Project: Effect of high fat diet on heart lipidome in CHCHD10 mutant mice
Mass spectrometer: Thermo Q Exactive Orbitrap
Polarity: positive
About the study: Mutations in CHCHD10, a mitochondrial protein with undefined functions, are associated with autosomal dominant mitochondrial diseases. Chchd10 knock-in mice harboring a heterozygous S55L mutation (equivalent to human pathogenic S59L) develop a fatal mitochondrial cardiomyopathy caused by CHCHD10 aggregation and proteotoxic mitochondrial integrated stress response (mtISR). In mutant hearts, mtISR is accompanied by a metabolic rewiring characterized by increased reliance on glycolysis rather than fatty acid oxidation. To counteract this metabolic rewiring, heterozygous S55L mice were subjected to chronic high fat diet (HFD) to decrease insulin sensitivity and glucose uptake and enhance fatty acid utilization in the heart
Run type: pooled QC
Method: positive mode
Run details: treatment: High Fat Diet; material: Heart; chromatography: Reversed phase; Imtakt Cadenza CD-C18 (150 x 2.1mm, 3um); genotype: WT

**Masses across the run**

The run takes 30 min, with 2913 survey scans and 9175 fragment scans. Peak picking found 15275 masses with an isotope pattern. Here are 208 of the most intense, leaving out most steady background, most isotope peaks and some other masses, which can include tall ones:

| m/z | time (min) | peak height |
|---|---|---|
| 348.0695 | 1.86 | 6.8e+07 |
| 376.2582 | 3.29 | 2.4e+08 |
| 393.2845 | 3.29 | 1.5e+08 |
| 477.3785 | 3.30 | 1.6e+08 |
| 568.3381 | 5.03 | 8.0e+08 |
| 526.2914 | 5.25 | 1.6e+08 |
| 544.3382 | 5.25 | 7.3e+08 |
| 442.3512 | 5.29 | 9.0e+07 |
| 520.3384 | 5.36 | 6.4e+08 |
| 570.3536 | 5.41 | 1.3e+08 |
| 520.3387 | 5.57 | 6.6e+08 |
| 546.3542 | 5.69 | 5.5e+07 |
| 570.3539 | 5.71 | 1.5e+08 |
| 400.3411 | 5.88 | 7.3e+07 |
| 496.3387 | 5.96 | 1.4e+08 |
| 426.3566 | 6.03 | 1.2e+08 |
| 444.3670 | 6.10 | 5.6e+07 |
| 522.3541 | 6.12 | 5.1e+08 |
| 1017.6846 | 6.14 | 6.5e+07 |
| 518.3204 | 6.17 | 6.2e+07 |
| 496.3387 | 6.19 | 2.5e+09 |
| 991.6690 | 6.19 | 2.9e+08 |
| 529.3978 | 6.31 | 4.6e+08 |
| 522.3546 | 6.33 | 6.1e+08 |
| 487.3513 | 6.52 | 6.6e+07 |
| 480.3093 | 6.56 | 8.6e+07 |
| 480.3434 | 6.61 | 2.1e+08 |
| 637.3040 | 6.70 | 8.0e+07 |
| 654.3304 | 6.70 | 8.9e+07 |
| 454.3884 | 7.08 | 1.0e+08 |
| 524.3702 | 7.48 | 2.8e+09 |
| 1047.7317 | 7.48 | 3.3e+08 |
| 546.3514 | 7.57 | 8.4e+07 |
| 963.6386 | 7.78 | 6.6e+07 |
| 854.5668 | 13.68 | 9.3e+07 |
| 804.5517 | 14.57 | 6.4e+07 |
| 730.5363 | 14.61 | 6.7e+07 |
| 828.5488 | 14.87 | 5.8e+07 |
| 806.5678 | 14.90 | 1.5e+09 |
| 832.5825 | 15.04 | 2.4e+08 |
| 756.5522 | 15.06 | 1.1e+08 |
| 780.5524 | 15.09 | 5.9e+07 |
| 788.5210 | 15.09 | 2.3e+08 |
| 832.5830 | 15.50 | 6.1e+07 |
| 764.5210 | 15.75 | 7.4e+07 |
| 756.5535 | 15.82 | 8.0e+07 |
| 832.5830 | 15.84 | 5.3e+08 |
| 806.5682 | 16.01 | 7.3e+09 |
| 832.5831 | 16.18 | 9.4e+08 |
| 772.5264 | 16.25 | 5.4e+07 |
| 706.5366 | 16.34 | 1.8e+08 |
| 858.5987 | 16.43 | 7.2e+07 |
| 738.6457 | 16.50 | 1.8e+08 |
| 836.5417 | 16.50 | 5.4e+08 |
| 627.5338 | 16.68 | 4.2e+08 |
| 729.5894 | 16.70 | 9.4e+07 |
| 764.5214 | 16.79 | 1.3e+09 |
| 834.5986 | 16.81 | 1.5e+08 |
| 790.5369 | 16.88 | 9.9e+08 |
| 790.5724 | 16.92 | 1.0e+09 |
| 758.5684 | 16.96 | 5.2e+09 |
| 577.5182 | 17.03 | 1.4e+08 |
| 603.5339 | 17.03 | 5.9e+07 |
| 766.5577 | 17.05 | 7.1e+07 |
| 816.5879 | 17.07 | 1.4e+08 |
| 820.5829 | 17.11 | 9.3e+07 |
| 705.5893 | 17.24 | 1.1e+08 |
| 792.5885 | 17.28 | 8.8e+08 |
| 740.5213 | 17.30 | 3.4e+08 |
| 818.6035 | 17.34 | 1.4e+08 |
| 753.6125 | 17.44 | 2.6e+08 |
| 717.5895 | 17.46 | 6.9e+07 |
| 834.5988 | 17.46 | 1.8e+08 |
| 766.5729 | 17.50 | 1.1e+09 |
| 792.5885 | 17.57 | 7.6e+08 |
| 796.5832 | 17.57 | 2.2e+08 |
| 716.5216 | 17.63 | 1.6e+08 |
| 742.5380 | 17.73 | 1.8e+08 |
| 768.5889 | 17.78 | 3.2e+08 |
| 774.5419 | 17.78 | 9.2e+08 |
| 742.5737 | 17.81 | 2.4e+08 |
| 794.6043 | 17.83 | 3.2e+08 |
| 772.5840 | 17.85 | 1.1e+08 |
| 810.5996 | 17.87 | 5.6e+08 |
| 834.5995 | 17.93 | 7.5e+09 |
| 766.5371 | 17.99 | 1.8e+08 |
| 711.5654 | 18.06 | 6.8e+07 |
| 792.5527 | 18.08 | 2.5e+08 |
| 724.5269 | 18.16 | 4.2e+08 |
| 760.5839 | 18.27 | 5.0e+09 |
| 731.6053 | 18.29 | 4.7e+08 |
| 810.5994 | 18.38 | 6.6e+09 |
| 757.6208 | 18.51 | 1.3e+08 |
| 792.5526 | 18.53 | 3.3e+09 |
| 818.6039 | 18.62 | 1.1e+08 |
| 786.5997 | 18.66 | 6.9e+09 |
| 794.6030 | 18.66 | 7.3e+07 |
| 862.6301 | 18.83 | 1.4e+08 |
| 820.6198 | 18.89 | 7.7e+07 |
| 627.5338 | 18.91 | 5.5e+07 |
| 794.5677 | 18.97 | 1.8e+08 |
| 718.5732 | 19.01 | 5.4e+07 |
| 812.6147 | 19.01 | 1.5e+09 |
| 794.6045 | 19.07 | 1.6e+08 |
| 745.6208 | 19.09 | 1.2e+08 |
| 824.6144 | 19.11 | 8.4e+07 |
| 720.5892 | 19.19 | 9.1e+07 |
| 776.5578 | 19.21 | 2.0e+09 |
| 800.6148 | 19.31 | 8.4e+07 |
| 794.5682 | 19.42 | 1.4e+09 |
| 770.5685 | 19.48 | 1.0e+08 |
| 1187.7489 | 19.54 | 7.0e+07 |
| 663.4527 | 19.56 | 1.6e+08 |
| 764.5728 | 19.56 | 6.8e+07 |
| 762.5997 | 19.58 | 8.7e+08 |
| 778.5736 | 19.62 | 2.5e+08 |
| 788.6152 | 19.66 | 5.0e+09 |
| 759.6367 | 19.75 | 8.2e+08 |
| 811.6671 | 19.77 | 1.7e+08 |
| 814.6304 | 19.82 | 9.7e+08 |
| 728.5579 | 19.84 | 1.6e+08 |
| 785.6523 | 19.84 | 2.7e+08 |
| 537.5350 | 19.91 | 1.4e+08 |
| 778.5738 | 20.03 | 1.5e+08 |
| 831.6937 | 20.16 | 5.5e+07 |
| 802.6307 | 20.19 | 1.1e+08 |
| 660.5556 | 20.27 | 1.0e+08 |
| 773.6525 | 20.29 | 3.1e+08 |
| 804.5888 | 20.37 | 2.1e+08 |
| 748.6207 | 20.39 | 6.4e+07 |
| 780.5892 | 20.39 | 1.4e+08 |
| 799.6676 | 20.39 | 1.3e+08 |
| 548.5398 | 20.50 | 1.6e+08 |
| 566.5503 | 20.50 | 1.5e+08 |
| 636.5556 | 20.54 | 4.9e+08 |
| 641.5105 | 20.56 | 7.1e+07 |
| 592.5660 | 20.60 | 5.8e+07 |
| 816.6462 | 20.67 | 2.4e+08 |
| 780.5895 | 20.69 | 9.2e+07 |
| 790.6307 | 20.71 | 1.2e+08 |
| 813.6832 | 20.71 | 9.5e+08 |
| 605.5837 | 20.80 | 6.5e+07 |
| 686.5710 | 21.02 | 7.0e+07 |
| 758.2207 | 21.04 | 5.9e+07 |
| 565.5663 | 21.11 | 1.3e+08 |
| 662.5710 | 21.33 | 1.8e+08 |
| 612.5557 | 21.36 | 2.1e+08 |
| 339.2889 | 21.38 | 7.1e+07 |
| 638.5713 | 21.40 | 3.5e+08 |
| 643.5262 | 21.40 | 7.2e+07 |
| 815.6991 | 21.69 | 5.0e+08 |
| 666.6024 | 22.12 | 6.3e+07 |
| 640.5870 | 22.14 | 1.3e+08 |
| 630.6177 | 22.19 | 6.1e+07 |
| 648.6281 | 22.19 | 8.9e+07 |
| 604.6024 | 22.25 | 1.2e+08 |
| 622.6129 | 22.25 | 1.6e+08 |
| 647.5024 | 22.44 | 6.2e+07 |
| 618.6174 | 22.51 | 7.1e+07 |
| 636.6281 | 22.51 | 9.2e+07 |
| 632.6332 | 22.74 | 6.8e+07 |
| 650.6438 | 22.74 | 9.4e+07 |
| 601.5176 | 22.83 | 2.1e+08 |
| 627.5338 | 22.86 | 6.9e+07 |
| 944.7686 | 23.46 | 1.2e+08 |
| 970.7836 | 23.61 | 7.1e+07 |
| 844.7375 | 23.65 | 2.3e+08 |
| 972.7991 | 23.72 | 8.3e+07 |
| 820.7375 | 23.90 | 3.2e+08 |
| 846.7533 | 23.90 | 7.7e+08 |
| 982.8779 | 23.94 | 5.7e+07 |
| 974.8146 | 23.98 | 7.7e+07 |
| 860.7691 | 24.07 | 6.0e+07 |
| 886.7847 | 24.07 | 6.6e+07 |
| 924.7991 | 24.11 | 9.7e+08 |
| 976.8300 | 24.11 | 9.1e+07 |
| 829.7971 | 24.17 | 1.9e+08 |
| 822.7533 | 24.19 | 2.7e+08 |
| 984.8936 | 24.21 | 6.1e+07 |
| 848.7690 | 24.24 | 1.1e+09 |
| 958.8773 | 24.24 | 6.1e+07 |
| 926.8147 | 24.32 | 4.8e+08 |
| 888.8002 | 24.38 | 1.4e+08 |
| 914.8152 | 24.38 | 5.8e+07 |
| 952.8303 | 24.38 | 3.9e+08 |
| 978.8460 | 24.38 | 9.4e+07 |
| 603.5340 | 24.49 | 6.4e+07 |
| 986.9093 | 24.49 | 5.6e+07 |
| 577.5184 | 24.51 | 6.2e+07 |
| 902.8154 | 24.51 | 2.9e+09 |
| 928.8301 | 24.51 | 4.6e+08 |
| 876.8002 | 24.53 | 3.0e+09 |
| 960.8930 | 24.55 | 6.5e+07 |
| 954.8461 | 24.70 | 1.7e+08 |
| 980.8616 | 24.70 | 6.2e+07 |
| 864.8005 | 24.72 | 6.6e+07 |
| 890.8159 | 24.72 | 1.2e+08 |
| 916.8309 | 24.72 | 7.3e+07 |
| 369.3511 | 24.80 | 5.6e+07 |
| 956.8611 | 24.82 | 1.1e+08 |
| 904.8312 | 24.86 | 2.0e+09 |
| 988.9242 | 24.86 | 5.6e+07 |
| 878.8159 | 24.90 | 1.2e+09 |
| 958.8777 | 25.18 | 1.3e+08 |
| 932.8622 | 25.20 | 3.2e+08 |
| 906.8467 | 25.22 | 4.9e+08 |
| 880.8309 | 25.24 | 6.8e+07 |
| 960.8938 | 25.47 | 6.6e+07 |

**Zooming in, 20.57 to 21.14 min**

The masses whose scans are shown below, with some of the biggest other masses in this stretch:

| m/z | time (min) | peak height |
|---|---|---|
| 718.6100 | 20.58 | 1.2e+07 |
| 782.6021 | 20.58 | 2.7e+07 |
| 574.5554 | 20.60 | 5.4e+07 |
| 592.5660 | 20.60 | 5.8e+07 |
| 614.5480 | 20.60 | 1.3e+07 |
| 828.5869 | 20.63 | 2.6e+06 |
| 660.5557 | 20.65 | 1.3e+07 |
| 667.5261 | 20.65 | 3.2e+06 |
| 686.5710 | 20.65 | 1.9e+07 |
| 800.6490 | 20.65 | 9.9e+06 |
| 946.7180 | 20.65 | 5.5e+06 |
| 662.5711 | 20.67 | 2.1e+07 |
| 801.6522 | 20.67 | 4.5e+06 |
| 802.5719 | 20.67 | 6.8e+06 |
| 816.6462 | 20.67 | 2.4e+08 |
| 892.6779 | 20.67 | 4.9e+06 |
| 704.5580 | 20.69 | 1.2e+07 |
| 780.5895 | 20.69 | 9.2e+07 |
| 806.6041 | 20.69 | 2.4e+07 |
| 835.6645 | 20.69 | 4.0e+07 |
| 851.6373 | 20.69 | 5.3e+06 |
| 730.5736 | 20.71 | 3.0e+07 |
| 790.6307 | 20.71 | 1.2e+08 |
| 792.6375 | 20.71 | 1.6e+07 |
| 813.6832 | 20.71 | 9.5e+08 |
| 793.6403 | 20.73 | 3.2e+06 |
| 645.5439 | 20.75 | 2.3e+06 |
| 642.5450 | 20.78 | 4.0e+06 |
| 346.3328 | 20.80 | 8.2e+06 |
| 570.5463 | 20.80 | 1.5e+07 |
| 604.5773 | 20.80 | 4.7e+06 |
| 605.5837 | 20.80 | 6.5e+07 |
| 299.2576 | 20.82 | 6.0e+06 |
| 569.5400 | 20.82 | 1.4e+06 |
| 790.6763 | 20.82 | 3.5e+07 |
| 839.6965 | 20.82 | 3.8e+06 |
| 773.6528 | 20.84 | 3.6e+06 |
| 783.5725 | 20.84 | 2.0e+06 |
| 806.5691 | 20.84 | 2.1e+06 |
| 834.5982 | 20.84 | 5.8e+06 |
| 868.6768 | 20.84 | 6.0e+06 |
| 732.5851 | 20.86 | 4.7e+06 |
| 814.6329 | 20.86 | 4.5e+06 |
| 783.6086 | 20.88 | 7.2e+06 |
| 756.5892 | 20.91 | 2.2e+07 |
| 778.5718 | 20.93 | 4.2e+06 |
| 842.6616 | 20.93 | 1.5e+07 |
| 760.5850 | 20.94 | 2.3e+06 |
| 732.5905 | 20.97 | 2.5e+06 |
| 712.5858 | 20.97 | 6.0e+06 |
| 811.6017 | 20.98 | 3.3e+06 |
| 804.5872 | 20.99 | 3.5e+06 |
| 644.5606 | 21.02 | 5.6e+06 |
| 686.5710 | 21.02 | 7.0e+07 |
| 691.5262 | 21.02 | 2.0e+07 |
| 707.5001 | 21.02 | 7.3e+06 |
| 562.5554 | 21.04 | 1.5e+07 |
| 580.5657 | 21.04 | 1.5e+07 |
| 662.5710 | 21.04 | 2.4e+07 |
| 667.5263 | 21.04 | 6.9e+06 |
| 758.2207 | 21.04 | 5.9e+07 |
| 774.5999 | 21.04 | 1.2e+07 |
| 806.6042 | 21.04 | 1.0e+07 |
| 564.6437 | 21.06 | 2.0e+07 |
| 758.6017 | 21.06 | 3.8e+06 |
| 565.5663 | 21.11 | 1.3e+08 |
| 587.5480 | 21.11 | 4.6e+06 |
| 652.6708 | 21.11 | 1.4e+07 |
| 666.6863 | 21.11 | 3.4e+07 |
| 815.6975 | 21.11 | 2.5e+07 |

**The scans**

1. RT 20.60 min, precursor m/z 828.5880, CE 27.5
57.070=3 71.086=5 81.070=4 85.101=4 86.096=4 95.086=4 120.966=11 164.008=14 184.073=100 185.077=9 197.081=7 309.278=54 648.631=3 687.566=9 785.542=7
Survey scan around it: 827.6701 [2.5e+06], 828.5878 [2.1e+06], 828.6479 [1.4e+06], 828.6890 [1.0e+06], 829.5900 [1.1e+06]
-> Tentative composition C47H84NNaO7P+. Another ion of the same compound would help confirm this. Confidence 0.67. The spectrum may be mixed.
Fragment ions:
71.086 = C5H11+
86.096 = C5H12N+
164.008 = C2H8NNaO4P+
197.081 = C10H13O4+
309.278 = C20H37O2+
785.542 = C45H79NaO7P+ (loss of C2H5N)

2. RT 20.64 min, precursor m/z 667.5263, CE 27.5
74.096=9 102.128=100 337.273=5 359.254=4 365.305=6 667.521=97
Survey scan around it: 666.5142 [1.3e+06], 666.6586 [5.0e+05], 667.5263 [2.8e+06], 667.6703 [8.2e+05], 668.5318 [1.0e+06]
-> Low-mass fragments fit 102.128 C6H16N+, 74.096 C4H12N+. Formula: undetermined. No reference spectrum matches.

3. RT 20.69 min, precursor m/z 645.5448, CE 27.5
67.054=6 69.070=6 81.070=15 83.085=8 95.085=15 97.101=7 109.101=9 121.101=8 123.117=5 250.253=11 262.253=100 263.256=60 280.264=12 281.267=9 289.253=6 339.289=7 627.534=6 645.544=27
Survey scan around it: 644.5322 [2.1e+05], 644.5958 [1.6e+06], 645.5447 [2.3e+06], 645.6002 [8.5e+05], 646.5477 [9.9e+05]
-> Composition C41H73O5+; not identified further. This scan alone may not settle the call. Much of the strong signal is not assigned to this ion.

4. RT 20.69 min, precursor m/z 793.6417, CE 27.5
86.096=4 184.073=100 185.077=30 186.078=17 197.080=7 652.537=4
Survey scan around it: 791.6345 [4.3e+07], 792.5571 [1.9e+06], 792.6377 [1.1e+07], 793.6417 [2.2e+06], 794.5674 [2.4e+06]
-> Ion C43H90N2O8P+, likely [M+NH4]+ of C43H86NO8P; structure open. Confidence 0.88.
Fragment ions:
86.096 = C5H12N+
197.080 = C10H13O4+

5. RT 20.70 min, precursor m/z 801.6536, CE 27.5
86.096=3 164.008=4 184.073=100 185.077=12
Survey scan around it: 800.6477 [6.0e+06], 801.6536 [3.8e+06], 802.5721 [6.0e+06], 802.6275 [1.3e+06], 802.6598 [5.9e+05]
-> Probably PC O-38:2, C46H90NO7P, as [M+H]+. What was isolated is the M+1 isotope of that ion. Confidence 0.83.

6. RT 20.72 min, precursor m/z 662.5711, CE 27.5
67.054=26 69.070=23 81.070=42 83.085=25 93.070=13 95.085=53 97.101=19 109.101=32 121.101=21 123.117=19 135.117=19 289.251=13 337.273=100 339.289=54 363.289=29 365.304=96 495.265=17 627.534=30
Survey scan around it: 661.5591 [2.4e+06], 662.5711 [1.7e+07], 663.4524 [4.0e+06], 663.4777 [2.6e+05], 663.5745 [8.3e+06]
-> Fragments are those of a diacylglycerol. Mass fits DG 38:4, C41H72O5, as [M+NH4]+. Sum composition; the individual chains are not resolved.
Fragment ions:
67.054 = C5H7+
69.070 = C5H9+
81.070 = C6H9+
83.085 = C6H11+
93.070 = C7H9+
95.085 = C7H11+
97.101 = C7H13+
109.101 = C8H13+
121.101 = C9H13+
123.117 = C9H15+
135.117 = C10H15+
289.251 = C20H33O+
337.273 = C21H37O3+
339.289 = C21H39O3+
363.289 = C23H39O3+
365.304 = C23H41O3+
627.534 = C41H71O4+ (loss of H2O + NH3)

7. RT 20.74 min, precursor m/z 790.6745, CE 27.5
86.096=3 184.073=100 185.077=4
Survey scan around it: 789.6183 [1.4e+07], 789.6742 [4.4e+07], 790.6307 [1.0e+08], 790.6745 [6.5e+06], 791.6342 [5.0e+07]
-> Tentative composition C44H93N3O6P+. Another ion of the same compound would help confirm this. Confidence 0.54. The spectrum may be mixed.

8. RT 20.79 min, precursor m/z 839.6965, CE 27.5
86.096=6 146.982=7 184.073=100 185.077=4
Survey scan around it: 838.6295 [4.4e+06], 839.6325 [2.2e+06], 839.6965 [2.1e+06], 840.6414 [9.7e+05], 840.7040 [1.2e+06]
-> Probably SM 44:3;O2, C49H95N2O6P, as [M+H]+. Confidence 0.89. The spectrum may be mixed.
Fragment ions:
86.096 = C5H12N+

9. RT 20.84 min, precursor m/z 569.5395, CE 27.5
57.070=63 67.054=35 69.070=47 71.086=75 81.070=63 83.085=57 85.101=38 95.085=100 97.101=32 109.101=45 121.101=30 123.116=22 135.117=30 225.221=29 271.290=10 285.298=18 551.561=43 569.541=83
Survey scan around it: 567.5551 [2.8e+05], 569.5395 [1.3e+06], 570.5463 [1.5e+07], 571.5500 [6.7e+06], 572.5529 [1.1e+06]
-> Low-mass fragments fit 135.117 C10H15+, 123.116 C9H15+, 121.101 C9H13+, 109.101 C8H13+, 97.101 C7H13+, 95.085 C7H11+, 85.101 C6H13+, 83.085 C6H11+, 81.070 C6H9+, 71.086 C5H11+, 69.070 C5H9+, 67.054 C5H7+, 57.070 C4H9+. Formula: undetermined. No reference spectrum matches.

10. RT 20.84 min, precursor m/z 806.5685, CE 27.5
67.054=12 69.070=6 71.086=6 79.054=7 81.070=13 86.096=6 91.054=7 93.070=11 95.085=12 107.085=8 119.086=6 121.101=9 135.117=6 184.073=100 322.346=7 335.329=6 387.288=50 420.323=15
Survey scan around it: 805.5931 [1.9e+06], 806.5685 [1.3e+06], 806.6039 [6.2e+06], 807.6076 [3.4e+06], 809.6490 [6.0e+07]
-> Ion C46H81NO8P+, likely [M+H-H2O]+ of C46H82NO9P; structure open. Confidence 0.73. The spectrum may be mixed.
Fragment ions:
67.054 = C5H7+
69.070 = C5H9+
71.086 = C5H11+
79.054 = C6H7+
81.070 = C6H9+
86.096 = C5H12N+
91.054 = C7H7+
93.070 = C7H9+
95.085 = C7H11+
107.085 = C8H11+
119.086 = C9H11+
121.101 = C9H13+
135.117 = C10H15+
322.346 = C22H44N+
335.329 = C23H43O+
387.288 = C25H39O3+
420.323 = C22H47NO4P+

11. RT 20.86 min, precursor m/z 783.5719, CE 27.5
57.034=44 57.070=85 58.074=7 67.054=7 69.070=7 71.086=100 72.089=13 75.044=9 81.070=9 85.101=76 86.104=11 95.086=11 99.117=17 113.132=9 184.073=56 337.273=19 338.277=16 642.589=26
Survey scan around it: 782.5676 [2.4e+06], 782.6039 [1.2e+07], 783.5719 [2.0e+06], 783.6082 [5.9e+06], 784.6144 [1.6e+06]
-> Low-mass fragments fit 113.132 C8H17+, 99.117 C7H15+, 95.086 C7H11+, 85.101 C6H13+, 81.070 C6H9+, 75.044 C3H7O2+, 71.086 C5H11+, 69.070 C5H9+, 67.054 C5H7+, 57.070 C4H9+, 57.034 C3H5O+. Formula: undetermined. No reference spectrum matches. The spectrum may be mixed.

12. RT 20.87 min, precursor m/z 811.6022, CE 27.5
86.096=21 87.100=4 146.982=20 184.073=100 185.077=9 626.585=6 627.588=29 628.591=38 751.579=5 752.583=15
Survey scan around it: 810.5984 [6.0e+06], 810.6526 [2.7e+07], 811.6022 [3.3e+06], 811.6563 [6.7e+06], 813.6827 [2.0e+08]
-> Probably PC 38:4, C46H84NO8P, as [M+H]+. What was isolated is the M+1 isotope of that ion. Confidence 0.86. The spectrum may be mixed.

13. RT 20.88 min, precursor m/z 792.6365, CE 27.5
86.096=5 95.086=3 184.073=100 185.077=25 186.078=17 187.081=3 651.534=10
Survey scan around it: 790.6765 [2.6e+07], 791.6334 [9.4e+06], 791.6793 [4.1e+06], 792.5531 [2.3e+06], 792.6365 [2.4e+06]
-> Tentative composition C44H89NO8P+. What was isolated is the M+2 isotope of that ion. Confidence 0.81. The spectrum may be mixed.

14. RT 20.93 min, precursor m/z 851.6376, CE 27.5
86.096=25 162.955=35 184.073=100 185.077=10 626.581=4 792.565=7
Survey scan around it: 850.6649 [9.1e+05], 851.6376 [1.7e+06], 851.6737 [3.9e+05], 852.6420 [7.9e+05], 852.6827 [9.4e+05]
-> [M+K]+ of SM 42:2;O2, C47H93N2O6P. Another ion of the same compound would help confirm this. Confidence 0.91.
Fragment ions:
86.096 = C5H12N+
162.955 = C2H5KO4P+
792.565 = C44H84KNO6P+ (loss of C3H9N)

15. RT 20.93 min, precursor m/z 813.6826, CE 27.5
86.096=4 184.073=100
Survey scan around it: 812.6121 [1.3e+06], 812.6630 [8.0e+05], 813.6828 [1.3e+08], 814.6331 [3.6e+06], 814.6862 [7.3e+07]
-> Appears at about the same time as scan 14, and the two masses fit one molecule, C47H93N2O6P, as [M+K]+ there and [M+H]+ here. So this ion is probably C47H94N2O6P+.

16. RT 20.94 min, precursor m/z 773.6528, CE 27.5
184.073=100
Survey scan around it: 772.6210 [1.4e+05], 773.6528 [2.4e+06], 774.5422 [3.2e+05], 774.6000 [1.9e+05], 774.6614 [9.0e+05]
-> [M+H]+ of SM 39:1;O2, C44H89N2O6P. Confidence 0.97.

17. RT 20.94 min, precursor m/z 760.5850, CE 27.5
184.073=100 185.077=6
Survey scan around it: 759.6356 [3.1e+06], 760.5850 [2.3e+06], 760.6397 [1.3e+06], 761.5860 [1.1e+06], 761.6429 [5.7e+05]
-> phosphatidylcholine; PC 34:1; C42H82NO8P; [M+H]+.

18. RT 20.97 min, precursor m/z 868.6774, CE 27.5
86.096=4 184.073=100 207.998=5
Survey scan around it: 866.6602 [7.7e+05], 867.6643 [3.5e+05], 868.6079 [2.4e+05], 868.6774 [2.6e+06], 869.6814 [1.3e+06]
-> Lipid: PC 42:3 (C50H94NO8P, [M+H]+).

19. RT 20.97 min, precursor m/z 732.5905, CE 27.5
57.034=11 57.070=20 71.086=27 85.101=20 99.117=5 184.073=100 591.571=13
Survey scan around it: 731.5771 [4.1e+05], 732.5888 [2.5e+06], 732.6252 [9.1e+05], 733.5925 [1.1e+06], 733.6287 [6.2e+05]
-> Composition C41H83NO7P+; not identified further. Confidence 0.93.
Fragment ions:
57.034 = C3H5O+
57.070 = C4H9+
71.086 = C5H11+
85.101 = C6H13+
99.117 = C7H15+
591.571 = C39H75O3+ (loss of C2H8NO4P)

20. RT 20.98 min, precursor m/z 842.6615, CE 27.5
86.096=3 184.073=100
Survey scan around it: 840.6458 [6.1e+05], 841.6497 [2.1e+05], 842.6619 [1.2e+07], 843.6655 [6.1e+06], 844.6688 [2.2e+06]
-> Ion C48H93NO8P+, likely [M+H]+ of C48H92NO8P; structure open. Confidence 1.00. Likely class: Glycerophospholipids.

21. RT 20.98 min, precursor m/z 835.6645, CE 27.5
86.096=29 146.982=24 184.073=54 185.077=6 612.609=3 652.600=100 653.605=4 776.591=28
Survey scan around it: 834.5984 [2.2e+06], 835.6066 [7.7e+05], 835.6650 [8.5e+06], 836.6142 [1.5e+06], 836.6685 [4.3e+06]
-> Appears at about the same time as scan 14, and the two masses fit one molecule, C47H93N2O6P, as [M+K]+ there and [M+Na]+ here. That would make the ion C47H93N2NaO6P+.
Fragment ions:
86.096 = C5H12N+
146.982 = C2H5NaO4P+
776.591 = C44H84NNaO6P+ (loss of C3H9N)

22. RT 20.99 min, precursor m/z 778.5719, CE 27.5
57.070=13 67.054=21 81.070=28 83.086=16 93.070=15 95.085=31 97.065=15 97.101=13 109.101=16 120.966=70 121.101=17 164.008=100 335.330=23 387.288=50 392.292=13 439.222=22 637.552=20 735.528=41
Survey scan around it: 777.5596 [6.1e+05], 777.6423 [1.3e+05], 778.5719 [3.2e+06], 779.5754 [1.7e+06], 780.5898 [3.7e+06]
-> Tentative composition C43H82NNaO7P+. Another ion of the same compound would help confirm this. Confidence 0.90.
Fragment ions:
57.070 = C4H9+
67.054 = C5H7+
81.070 = C6H9+
83.086 = C6H11+
93.070 = C7H9+
95.085 = C7H11+
97.065 = C6H9O+
97.101 = C7H13+
109.101 = C8H13+
121.101 = C9H13+
164.008 = C2H8NNaO4P+
335.330 = C23H43O+
439.222 = C21H37NaO6P+
637.552 = C41H74NaO3+ (loss of C2H8NO4P)
735.528 = C41H77NaO7P+ (loss of C2H5N)

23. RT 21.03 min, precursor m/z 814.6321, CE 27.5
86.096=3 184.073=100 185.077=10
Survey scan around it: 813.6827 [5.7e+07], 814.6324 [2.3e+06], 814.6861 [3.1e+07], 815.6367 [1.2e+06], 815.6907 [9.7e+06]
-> Ion C46H89NO8P+, likely [M+H]+ of C46H88NO8P; structure open. Confidence 1.00. Likely class: Glycerophospholipids.

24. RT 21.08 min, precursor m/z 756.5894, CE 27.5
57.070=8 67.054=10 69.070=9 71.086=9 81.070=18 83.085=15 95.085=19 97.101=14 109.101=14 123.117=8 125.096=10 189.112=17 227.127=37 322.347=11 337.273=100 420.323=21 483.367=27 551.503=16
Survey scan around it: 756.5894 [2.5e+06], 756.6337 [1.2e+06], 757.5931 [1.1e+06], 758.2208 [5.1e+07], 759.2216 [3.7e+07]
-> Composition C43H83NO7P+; not identified further. Confidence 0.99. Likely class: Glycerophospholipids.
Fragment ions:
57.070 = C4H9+
67.054 = C5H7+
69.070 = C5H9+
71.086 = C5H11+
81.070 = C6H9+
83.085 = C6H11+
95.085 = C7H11+
97.101 = C7H13+
109.101 = C8H13+
123.117 = C9H15+
125.096 = C8H13O+
189.112 = C9H17O4+
227.127 = C12H19O4+
322.347 = C22H44N+
337.273 = C21H37O3+
420.323 = C22H47NO4P+
551.503 = C35H67O4+

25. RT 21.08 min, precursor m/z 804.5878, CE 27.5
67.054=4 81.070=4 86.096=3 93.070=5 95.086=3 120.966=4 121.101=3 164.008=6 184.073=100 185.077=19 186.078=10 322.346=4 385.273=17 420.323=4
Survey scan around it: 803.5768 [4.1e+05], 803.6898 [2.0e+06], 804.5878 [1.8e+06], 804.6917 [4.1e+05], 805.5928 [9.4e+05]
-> Composition C47H83NO7P+; not identified further. Confidence 0.98.
Fragment ions:
67.054 = C5H7+
93.070 = C7H9+
385.273 = C25H37O3+
420.323 = C22H47NO4P+

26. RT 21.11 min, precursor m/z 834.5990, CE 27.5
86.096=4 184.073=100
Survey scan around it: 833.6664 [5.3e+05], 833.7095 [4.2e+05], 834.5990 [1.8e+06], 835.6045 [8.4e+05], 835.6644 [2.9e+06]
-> Level 3: PC 40:6 | C48H84NO8P | [M+H]+.

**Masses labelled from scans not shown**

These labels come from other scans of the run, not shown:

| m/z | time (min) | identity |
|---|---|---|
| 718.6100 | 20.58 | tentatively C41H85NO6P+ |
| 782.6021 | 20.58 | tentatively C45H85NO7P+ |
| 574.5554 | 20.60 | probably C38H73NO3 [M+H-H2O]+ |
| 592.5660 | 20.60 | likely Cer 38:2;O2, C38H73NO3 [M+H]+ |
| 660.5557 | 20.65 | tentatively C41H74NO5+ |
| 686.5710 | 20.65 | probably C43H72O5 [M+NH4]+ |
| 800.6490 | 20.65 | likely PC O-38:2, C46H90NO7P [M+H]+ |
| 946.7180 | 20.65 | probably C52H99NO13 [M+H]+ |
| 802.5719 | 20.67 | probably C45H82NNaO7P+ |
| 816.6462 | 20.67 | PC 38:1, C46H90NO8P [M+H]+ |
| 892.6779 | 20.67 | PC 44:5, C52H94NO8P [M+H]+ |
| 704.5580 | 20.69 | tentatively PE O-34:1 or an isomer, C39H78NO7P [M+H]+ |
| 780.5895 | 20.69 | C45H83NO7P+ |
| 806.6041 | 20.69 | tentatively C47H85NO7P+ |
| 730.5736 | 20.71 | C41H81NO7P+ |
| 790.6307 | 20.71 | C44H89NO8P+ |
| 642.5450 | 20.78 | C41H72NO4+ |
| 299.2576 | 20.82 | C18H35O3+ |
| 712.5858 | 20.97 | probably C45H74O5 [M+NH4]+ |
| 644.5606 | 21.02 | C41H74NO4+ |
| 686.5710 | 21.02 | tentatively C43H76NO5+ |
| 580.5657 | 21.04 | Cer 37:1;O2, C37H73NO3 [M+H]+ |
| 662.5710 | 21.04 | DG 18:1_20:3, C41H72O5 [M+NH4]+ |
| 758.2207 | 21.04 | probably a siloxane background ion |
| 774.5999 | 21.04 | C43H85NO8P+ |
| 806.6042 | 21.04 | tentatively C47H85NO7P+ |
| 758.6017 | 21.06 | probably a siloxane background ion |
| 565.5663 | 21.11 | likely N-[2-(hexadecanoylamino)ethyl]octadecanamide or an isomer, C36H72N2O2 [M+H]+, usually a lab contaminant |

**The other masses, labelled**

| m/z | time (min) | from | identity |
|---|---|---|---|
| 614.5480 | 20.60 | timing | probably [M+Na]+ of the molecule that gives 592.5660 (likely Cer 38:2;O2) |
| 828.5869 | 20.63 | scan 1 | tentatively C47H84NNaO7P+ (the spectrum may be mixed) |
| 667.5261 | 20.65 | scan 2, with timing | probably [M+Na]+ of the molecule that gives 662.5711 (DG 38:4) |
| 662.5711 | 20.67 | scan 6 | DG 38:4, C41H72O5 [M+NH4]+ |
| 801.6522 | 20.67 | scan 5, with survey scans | probably an isotope peak of 800.6490 |
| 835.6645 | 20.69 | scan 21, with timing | probably [M+Na]+ of the molecule that gives 851.6373 (likely SM 42:2;O2) |
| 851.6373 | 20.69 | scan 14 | likely SM 42:2;O2, C47H93N2O6P [M+K]+ |
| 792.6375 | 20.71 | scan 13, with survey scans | probably an isotope peak of 790.6307 |
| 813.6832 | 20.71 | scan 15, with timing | probably [M+H]+ of the molecule that gives 851.6373 (likely SM 42:2;O2) |
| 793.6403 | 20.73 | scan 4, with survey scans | probably an isotope peak of 790.6307, and not the ion that its scan alone suggests |
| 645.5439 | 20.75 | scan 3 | probably C41H73O5+ (the spectrum may be mixed) |
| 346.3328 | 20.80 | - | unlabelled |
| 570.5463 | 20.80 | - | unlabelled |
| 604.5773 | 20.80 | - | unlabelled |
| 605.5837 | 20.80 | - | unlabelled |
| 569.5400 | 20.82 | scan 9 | unlabelled |
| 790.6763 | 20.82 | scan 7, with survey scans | probably an isotope peak of 787.6678, and not the ion that its scan alone suggests |
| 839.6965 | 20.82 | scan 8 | likely SM 44:3;O2, C49H95N2O6P [M+H]+ (the spectrum may be mixed) |
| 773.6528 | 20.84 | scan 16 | SM 39:1;O2, C44H89N2O6P [M+H]+ |
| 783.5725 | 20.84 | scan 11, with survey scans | probably an isotope peak of 782.5690 |
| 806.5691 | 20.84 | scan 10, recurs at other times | probably C46H82NO9P [M+H-H2O]+ (the spectrum may be mixed) (perhaps background, or a peak's tail) |
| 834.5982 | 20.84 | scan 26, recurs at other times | PC 40:6, C48H84NO8P [M+H]+ (perhaps background, or a peak's tail) |
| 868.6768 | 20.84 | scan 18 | PC 42:3, C50H94NO8P [M+H]+ |
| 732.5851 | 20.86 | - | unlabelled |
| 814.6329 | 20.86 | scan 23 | probably C46H88NO8P [M+H]+ |
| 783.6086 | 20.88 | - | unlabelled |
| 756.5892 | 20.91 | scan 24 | C43H83NO7P+ |
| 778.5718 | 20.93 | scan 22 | tentatively C43H82NNaO7P+ |
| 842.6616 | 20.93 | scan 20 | probably C48H92NO8P [M+H]+ |
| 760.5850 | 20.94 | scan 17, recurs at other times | PC 34:1, C42H82NO8P [M+H]+ (perhaps background, or a peak's tail) |
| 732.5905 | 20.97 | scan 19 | C41H83NO7P+ |
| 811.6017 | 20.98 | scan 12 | perhaps an isotope peak of C46H85NO8P+ |
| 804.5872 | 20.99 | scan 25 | C47H83NO7P+ |
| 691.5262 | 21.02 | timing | probably [M+Na]+ of the molecule that gives 686.5710 (tentatively C43H72O5) |
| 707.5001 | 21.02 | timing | probably [M+K]+ of the molecule that gives 686.5710 (tentatively C43H72O5) |
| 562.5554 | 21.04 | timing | probably [M+H-H2O]+ of the molecule that gives 580.5657 (Cer 37:1;O2) |
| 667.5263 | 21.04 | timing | probably [M+Na]+ of the molecule that gives 662.5710 (DG 18:1_20:3) |
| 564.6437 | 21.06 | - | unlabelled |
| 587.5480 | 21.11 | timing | probably [M+Na]+ of the molecule that gives 565.5663 (likely N-[2-(hexadecanoylamino)ethyl]octadecanamide or an isomer), usually a lab contaminant |
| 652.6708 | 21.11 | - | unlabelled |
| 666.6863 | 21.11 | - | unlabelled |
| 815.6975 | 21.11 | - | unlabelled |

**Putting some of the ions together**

- At 20.60 min, 2 masses probably come from one molecule, likely Cer 38:2;O2 (C38H73NO3): 592.5660 [M+H]+ and 614.5480 [M+Na]+.
- At 20.67 min, 2 masses probably come from one molecule, DG 38:4 (C41H72O5): 662.5711 [M+NH4]+ and 667.5261 [M+Na]+.
- At 20.69 min, 3 masses probably come from one molecule, likely SM 42:2;O2 (C47H93N2O6P): 851.6373 [M+K]+, 813.6832 [M+H]+ and 835.6645 [M+Na]+.
- At 21.02 min, 3 masses probably come from one molecule, C43H72O5: 686.5710 [M+NH4]+, 691.5262 [M+Na]+ and 707.5001 [M+K]+.
- At 21.04 min, 2 masses probably come from one molecule, DG 18:1_20:3 (C41H72O5): 662.5710 [M+NH4]+ and 667.5263 [M+Na]+.
- At 21.04 min, 2 masses probably come from one molecule, Cer 37:1;O2 (C37H73NO3): 580.5657 [M+H]+ and 562.5554 [M+H-H2O]+.
- At 21.11 min, 2 masses probably come from one molecule, likely N-[2-(hexadecanoylamino)ethyl]octadecanamide or an isomer (C36H72N2O2), usually a lab contaminant: 565.5663 [M+H]+ and 587.5480 [M+Na]+.